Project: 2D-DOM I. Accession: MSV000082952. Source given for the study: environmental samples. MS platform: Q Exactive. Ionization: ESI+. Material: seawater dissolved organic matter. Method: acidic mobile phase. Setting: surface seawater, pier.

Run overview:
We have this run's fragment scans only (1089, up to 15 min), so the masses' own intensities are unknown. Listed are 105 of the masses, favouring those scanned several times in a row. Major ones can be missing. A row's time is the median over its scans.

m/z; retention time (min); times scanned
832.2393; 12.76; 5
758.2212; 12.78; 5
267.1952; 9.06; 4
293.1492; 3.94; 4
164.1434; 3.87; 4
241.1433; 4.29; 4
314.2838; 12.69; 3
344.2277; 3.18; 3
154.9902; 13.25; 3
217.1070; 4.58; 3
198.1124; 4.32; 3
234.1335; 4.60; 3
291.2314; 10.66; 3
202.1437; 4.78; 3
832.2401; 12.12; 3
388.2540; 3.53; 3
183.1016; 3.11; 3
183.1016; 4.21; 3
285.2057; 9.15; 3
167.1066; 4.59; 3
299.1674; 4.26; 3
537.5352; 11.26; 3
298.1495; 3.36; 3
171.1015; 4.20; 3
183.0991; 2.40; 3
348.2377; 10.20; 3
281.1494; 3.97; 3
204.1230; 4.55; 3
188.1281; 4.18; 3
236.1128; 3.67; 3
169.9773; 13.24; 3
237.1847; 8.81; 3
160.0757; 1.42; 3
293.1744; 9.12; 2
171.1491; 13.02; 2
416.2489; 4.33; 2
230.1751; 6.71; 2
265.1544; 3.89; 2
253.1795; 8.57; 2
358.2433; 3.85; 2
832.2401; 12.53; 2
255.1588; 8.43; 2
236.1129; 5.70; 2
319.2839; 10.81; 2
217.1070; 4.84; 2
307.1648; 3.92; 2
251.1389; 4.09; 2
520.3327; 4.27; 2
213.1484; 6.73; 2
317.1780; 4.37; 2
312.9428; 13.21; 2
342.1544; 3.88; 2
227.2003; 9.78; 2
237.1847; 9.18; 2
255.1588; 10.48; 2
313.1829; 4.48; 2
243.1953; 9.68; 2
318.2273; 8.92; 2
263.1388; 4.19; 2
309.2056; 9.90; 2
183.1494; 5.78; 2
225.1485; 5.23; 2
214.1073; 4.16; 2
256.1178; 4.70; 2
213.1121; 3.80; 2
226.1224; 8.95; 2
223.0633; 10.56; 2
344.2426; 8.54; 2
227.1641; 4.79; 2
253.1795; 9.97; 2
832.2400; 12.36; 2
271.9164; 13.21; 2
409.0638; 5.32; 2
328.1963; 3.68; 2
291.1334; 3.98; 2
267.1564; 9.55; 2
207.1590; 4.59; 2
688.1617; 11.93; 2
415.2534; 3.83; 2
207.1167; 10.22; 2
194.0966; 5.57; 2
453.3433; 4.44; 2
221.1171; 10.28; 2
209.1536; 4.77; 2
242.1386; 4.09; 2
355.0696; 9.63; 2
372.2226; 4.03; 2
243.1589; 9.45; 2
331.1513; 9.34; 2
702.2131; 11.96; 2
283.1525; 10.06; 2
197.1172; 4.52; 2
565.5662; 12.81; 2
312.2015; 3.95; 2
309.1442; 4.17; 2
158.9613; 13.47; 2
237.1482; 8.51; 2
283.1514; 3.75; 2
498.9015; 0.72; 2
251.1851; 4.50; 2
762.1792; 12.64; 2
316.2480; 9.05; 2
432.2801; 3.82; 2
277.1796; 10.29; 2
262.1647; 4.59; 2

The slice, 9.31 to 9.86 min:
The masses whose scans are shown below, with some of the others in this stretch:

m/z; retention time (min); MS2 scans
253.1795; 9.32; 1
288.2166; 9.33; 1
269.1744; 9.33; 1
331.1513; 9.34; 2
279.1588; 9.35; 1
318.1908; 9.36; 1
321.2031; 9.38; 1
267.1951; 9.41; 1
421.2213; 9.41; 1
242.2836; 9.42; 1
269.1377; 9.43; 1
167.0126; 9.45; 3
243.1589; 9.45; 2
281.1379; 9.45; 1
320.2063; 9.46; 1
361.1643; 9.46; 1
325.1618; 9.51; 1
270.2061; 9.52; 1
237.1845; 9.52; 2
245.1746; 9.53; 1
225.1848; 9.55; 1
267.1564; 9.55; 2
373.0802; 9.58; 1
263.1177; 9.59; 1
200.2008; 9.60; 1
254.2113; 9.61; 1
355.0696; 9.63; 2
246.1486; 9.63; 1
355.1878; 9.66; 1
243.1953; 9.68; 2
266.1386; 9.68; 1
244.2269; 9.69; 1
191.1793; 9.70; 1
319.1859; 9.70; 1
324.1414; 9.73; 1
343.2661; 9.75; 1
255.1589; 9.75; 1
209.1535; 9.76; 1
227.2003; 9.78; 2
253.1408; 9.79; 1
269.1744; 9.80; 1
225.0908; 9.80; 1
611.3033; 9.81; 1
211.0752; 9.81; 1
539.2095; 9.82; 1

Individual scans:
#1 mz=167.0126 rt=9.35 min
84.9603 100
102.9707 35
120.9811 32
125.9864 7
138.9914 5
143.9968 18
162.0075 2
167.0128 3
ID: Reads as inorganic or metal-containing ion. (p = 0.80)

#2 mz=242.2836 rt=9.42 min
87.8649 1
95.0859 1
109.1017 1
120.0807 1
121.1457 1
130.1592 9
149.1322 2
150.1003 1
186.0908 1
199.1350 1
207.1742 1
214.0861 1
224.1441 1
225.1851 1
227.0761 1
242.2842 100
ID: Ion formula C16H36N+; adduct and structure open. (p = 0.96). Class: Organonitrogen compounds. This scan alone may not settle the call.
Peak assignments: 130.1592: C8H20N+; 242.2842: precursor

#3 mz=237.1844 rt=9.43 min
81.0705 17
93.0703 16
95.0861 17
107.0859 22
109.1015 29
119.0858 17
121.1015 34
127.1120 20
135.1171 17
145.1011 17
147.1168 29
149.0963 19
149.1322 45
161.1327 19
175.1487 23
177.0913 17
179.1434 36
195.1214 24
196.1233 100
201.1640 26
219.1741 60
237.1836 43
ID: Likely formula C15H24O2 ([M+H]+, ion C15H25O2+). (p = 0.95).
Peak assignments: 81.0705: C6H9+; 93.0703: C7H9+; 95.0861: C7H11+; 107.0859: C8H11+; 109.1015: C8H13+; 119.0858: C9H11+; 121.1015: C9H13+; 127.1120: C8H15O+; 135.1171: C10H15+; 147.1168: C11H15+; 149.0963: C10H13O+; 149.1322: C11H17+; 161.1327: C12H17+; 175.1487: C13H19+; 179.1434: C12H19O+; 201.1640: C15H21+; 219.1741: C15H23O+; 237.1836: precursor

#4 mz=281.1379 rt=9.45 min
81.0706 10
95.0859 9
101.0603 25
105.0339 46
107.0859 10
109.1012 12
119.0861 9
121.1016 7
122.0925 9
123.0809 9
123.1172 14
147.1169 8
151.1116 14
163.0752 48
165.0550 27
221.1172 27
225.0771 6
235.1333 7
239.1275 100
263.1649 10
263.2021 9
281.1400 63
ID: Likely formula C15H20O5 ([M+H]+, ion C15H21O5+). (p = 0.84).
Peak assignments: 81.0706: C6H9+; 95.0859: C7H11+; 101.0603: C5H9O2+; 105.0339: C7H5O+; 107.0859: C8H11+; 109.1012: C8H13+; 119.0861: C9H11+; 121.1016: C9H13+; 123.0809: C8H11O+; 123.1172: C9H15+; 147.1169: C11H15+; 151.1116: C10H15O+; 163.0752: C10H11O2+; 165.0550: C9H9O3+; 221.1172: C13H17O3+; 235.1333: C14H19O3+; 239.1275: C13H19O4+; 281.1400: precursor

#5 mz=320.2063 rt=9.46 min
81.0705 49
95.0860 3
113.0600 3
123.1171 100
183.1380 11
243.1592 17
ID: Likely formula C15H26O6 ([M+NH4]+, ion C15H30NO6+). (p = 0.97).
Chance of each structure for C15H26O6 [M+NH4]+: 2,2-bis(acetyloxymethyl)heptyl acetate, CCCCCC(COC(C)=O)(COC(C)=O)COC(C)=O (0.32); (6,7-diacetyloxy-5-ethylheptyl) acetate, CCC(CCCCOC(C)=O)C(COC(C)=O)OC(C)=O (0.04); CCCCCCC(OC(C)=O)C(COC(C)=O)OC(C)=O (in silico) (0.04); other (0.60)
Peak assignments: 81.0705: C6H9+; 123.1171: C9H15+; 183.1380: C11H19O2+; 243.1592: C13H23O4+

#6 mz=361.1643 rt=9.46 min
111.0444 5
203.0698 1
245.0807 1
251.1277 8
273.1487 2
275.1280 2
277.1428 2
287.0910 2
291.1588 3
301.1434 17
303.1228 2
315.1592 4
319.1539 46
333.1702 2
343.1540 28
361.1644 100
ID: Likely formula C20H24O6 ([M+H]+, ion C20H25O6+). (p = 0.83).
Peak assignments: 111.0444: C6H7O2+; 251.1277: C14H19O4+; 273.1487: C17H21O3+; 291.1588: C17H23O4+; 301.1434: C18H21O4+; 303.1228: C17H19O5+; 315.1592: C19H23O4+; 319.1539: C18H23O5+; 333.1702: C19H25O5+; 343.1540: C20H23O5+; 361.1644: precursor

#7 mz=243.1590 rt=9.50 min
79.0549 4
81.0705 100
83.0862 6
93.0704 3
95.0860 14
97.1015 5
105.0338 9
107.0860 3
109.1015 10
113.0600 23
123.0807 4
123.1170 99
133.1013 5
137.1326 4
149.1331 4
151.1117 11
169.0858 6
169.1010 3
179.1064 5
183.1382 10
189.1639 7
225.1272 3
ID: Likely formula C13H22O4 ([M+H]+, ion C13H23O4+). (p = 0.91).
Peak assignments: 79.0549: C6H7+; 81.0705: C6H9+; 83.0862: C6H11+; 95.0860: C7H11+; 97.1015: C7H13+; 105.0338: C7H5O+; 109.1015: C8H13+; 113.0600: C6H9O2+; 123.1170: C9H15+; 133.1013: C10H13+; 151.1117: C10H15O+; 169.0858: C9H13O3+; 179.1064: C11H15O2+; 183.1382: C11H19O2+

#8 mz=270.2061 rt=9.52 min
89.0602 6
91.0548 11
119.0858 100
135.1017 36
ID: Ion formula C15H28NO3+; adduct and structure open. (p = 1.00). Class: Benzene and substituted derivatives.
Peak assignments: 91.0548: C7H7+; 119.0858: C9H11+; 135.1017: C6H15O3+

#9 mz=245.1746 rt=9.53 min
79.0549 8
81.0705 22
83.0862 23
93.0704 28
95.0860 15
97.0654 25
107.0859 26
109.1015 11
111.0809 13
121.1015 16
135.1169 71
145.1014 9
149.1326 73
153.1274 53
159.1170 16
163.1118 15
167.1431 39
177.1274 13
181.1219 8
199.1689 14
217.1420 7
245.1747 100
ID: Likely formula C13H24O4 ([M+H]+, ion C13H25O4+). (p = 0.98).
Peak assignments: 79.0549: C6H7+; 81.0705: C6H9+; 83.0862: C6H11+; 93.0704: C7H9+; 95.0860: C7H11+; 97.0654: C6H9O+; 107.0859: C8H11+; 109.1015: C8H13+; 111.0809: C7H11O+; 121.1015: C9H13+; 135.1169: C10H15+; 145.1014: C11H13+; 149.1326: C11H17+; 153.1274: C10H17O+; 159.1170: C12H15+; 163.1118: C11H15O+; 167.1431: C11H19O+; 177.1274: C12H17O+; 181.1219: C11H17O2+; 199.1689: C12H23O2+; 245.1747: precursor

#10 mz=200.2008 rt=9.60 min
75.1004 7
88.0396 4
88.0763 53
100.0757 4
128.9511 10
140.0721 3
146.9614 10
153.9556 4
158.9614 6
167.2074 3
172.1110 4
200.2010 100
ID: Likely formula C12H25NO ([M+H]+, ion C12H26NO+). (p = 0.97).
Chance of each structure for C12H25NO [M+H]+: Dodecanamide, CCCCCCCCCCCC(N)=O (0.49); 4-octylmorpholine, CCCCCCCCN1CCOCC1 (0.04); other (0.47)
Peak assignments: 88.0763: C4H10NO+; 100.0757: C5H10NO+; 200.2010: precursor

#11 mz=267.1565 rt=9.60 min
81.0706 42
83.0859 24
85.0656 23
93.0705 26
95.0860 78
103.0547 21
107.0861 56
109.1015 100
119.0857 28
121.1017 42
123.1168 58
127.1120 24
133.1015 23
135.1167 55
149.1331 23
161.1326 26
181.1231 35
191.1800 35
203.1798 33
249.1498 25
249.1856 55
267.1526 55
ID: Comes out with scan 9, and the two masses fit one molecule, C13H24O4, as [M+H]+ there and [M+Na]+ here. That would make the ion C13H24NaO4+.
Peak assignments: 81.0706: C6H9+; 83.0859: C6H11+; 85.0656: C5H9O+; 93.0705: C7H9+; 95.0860: C7H11+; 103.0547: C8H7+; 107.0861: C8H11+; 109.1015: C8H13+; 119.0857: C9H11+; 121.1017: C9H13+; 123.1168: C9H15+; 127.1120: C8H15O+; 133.1015: C10H13+; 135.1167: C10H15+; 149.1331: C11H17+; 161.1326: C12H17+; 181.1231: C11H17O2+

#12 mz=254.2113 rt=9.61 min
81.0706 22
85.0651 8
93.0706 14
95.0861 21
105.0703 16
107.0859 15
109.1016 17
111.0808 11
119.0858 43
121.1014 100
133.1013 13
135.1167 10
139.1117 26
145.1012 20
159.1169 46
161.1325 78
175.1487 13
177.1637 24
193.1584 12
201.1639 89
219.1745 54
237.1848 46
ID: Ion formula C15H28NO2+; adduct and structure open. (p = 1.00).
Peak assignments: 81.0706: C6H9+; 85.0651: C5H9O+; 93.0706: C7H9+; 95.0861: C7H11+; 105.0703: C8H9+; 107.0859: C8H11+; 109.1016: C8H13+; 111.0808: C7H11O+; 119.0858: C9H11+; 121.1014: C9H13+; 133.1013: C10H13+; 135.1167: C10H15+; 139.1117: C9H15O+; 159.1169: C12H15+; 161.1325: C12H17+; 175.1487: C13H19+; 177.1637: C13H21+; 193.1584: C13H21O+; 201.1639: C15H21+; 219.1745: C15H23O+; 237.1848: C15H25O2+

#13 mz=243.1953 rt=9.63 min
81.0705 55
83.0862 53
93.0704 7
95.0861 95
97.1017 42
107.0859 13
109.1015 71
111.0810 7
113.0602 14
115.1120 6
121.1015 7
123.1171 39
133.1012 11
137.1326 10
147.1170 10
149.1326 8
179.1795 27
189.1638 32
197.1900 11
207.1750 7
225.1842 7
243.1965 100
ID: Likely formula C14H26O3 ([M+H]+, ion C14H27O3+). (p = 0.91). Class: Fatty Acyls.
Chance of each structure for C14H26O3 [M+H]+: 13-keto myristic acid, CC(=O)CCCCCCCCCCCC(=O)O (0.12); other (0.88)
Peak assignments: 81.0705: C6H9+; 83.0862: C6H11+; 93.0704: C7H9+; 95.0861: C7H11+; 97.1017: C7H13+; 107.0859: C8H11+; 109.1015: C8H13+; 111.0810: C7H11O+; 113.0602: C6H9O2+; 115.1120: C7H15O+; 121.1015: C9H13+; 123.1171: C9H15+; 133.1012: C10H13+; 137.1326: C10H17+; 147.1170: C11H15+; 149.1326: C11H17+; 179.1795: C13H23+; 189.1638: C14H21+; 197.1900: C13H25O+; 207.1750: C14H23O+; 243.1965: precursor

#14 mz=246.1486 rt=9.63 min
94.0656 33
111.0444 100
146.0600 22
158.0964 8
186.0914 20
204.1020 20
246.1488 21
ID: Likely formula C15H19NO2 ([M+H]+, ion C15H20NO2+). (p = 0.82).
Peak assignments: 94.0656: C6H8N+; 111.0444: C6H7O2+; 146.0600: C9H8NO+; 158.0964: C11H12N+; 186.0914: C12H12NO+; 204.1020: C12H14NO2+; 246.1488: precursor

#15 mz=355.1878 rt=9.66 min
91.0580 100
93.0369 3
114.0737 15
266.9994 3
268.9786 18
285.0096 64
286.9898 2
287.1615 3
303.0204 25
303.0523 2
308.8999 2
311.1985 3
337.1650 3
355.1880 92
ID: Reads as siloxane background ion. (p = 0.95)

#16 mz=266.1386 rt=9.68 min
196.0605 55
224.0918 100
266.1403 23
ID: Ion formula C14H20NO4+; adduct and structure open. (p = 0.99).
Peak assignments: 196.0605: C9H10NO4+; 224.0918: C11H14NO4+; 266.1403: precursor

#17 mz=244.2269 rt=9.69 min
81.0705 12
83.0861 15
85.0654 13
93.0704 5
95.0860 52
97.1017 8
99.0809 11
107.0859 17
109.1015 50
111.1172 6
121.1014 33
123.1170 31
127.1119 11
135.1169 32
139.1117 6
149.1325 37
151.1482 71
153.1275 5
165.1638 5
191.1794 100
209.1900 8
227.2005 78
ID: Ion formula C14H30NO2+; adduct and structure open. (p = 1.00).
Peak assignments: 81.0705: C6H9+; 83.0861: C6H11+; 85.0654: C5H9O+; 93.0704: C7H9+; 95.0860: C7H11+; 97.1017: C7H13+; 99.0809: C6H11O+; 107.0859: C8H11+; 109.1015: C8H13+; 111.1172: C8H15+; 121.1014: C9H13+; 123.1170: C9H15+; 127.1119: C8H15O+; 149.1325: C11H17+; 151.1482: C11H19+; 165.1638: C12H21+; 191.1794: C14H23+; 209.1900: C14H25O+; 227.2005: C14H27O2+

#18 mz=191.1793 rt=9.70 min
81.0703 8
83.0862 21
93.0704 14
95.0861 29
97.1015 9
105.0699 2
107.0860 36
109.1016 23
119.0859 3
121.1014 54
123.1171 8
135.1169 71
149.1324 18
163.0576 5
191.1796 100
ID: Ion formula C14H23+; adduct and structure open. (p = 1.00).
Peak assignments: 81.0703: C6H9+; 83.0862: C6H11+; 93.0704: C7H9+; 95.0861: C7H11+; 97.1015: C7H13+; 107.0860: C8H11+; 109.1016: C8H13+; 121.1014: C9H13+; 123.1171: C9H15+; 135.1169: C10H15+; 149.1324: C11H17+; 191.1796: precursor

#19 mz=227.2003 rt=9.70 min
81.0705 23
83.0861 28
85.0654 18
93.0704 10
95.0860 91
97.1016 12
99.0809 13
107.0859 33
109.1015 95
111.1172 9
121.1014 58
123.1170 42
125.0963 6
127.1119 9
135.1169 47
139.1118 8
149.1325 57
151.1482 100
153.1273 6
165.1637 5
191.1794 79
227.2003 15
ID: Ion formula C14H27O2+; adduct and structure open. (p = 1.00).
Peak assignments: 81.0705: C6H9+; 83.0861: C6H11+; 85.0654: C5H9O+; 93.0704: C7H9+; 95.0860: C7H11+; 97.1016: C7H13+; 99.0809: C6H11O+; 107.0859: C8H11+; 109.1015: C8H13+; 111.1172: C8H15+; 121.1014: C9H13+; 123.1170: C9H15+; 125.0963: C8H13O+; 127.1119: C8H15O+; 139.1118: C9H15O+; 149.1325: C11H17+; 151.1482: C11H19+; 153.1273: C10H17O+; 165.1637: C12H21+; 191.1794: C14H23+; 227.2003: precursor

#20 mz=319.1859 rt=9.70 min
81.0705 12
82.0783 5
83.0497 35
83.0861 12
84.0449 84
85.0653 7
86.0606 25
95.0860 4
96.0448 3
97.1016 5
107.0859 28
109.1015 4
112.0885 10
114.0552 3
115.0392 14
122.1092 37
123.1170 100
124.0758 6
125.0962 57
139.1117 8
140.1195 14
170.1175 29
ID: Ion formula probably C14H27N2O6+. This ion alone may not settle the call. (p = 0.60).
Peak assignments: 81.0705: C6H9+; 83.0497: C5H7O+; 83.0861: C6H11+; 84.0449: C4H6NO+; 85.0653: C5H9O+; 86.0606: C4H8NO+; 97.1016: C7H13+; 107.0859: C8H11+; 115.0392: C5H7O3+; 123.1170: C9H15+; 124.0758: C7H10NO+; 125.0962: C8H13O+; 139.1117: C9H15O+; 170.1175: C9H16NO2+

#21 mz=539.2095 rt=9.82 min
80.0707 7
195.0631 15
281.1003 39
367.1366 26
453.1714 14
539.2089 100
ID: Ion formula C24H36NaO12+; adduct and structure open. (p = 1.00).
Peak assignments: 195.0631: C8H12NaO4+; 281.1003: C12H18NaO6+; 367.1366: C16H24NaO8+; 539.2089: precursor

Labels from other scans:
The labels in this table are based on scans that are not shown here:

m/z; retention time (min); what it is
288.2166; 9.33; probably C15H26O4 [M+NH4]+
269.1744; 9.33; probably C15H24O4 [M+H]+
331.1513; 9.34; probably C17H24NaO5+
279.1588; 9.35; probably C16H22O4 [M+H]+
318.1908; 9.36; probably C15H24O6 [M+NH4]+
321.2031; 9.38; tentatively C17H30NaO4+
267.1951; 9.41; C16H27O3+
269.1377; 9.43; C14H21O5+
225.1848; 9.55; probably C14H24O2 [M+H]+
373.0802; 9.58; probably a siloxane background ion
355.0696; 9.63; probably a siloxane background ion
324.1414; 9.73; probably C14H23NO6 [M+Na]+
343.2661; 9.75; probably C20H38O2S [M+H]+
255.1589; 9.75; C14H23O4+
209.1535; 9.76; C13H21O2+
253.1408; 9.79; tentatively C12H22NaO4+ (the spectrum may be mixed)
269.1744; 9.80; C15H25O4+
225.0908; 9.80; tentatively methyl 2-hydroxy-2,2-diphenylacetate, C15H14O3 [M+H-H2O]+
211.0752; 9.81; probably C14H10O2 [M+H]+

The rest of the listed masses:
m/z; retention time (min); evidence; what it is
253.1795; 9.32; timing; probably [M+H-H2O]+ of the molecule that gives 288.2166 (C15H26O4)
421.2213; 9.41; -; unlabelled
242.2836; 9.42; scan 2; probably C16H36N+
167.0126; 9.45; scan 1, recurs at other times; probably an inorganic or metal-containing ion (perhaps background, or a peak's tail)
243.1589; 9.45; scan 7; probably C13H22O4 [M+H]+
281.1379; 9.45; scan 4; probably C15H20O5 [M+H]+
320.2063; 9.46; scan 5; probably C15H26O6 [M+NH4]+
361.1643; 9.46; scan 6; probably C20H24O6 [M+H]+
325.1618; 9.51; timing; probably [M+Na]+ of the molecule that gives 320.2063 (C15H26O6)
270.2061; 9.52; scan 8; C15H28NO3+
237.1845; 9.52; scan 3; probably C15H24O2 [M+H]+
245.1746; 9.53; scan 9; probably C13H24O4 [M+H]+
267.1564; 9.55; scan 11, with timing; probably [M+Na]+ of the molecule that gives 245.1746 (C13H24O4)
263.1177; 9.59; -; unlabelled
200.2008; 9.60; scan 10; probably C12H25NO [M+H]+
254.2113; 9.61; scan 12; C15H28NO2+
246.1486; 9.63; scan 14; probably C15H19NO2 [M+H]+
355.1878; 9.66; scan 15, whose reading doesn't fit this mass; unlabelled
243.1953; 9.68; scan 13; probably C14H26O3 [M+H]+
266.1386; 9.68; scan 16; C14H20NO4+
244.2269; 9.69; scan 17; C14H30NO2+
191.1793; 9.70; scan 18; C14H23+
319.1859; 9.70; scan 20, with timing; probably [M+NH4]+ of the molecule that gives 324.1414 (C14H23NO6)
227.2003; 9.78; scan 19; C14H27O2+
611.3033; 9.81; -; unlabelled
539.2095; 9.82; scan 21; C24H36NaO12+

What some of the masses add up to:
- At 9.33 min, 2 masses probably come from one molecule, C15H26O4: 288.2166 [M+NH4]+ and 253.1795 [M+H-H2O]+.
- At 9.46 min, 2 masses probably come from one molecule, C15H26O6: 320.2063 [M+NH4]+ and 325.1618 [M+Na]+.
- At 9.53 min, 2 masses probably come from one molecule, C13H24O4: 245.1746 [M+H]+ and 267.1564 [M+Na]+.
- At 9.73 min, 2 masses probably come from one molecule, C14H23NO6: 324.1414 [M+Na]+ and 319.1859 [M+NH4]+.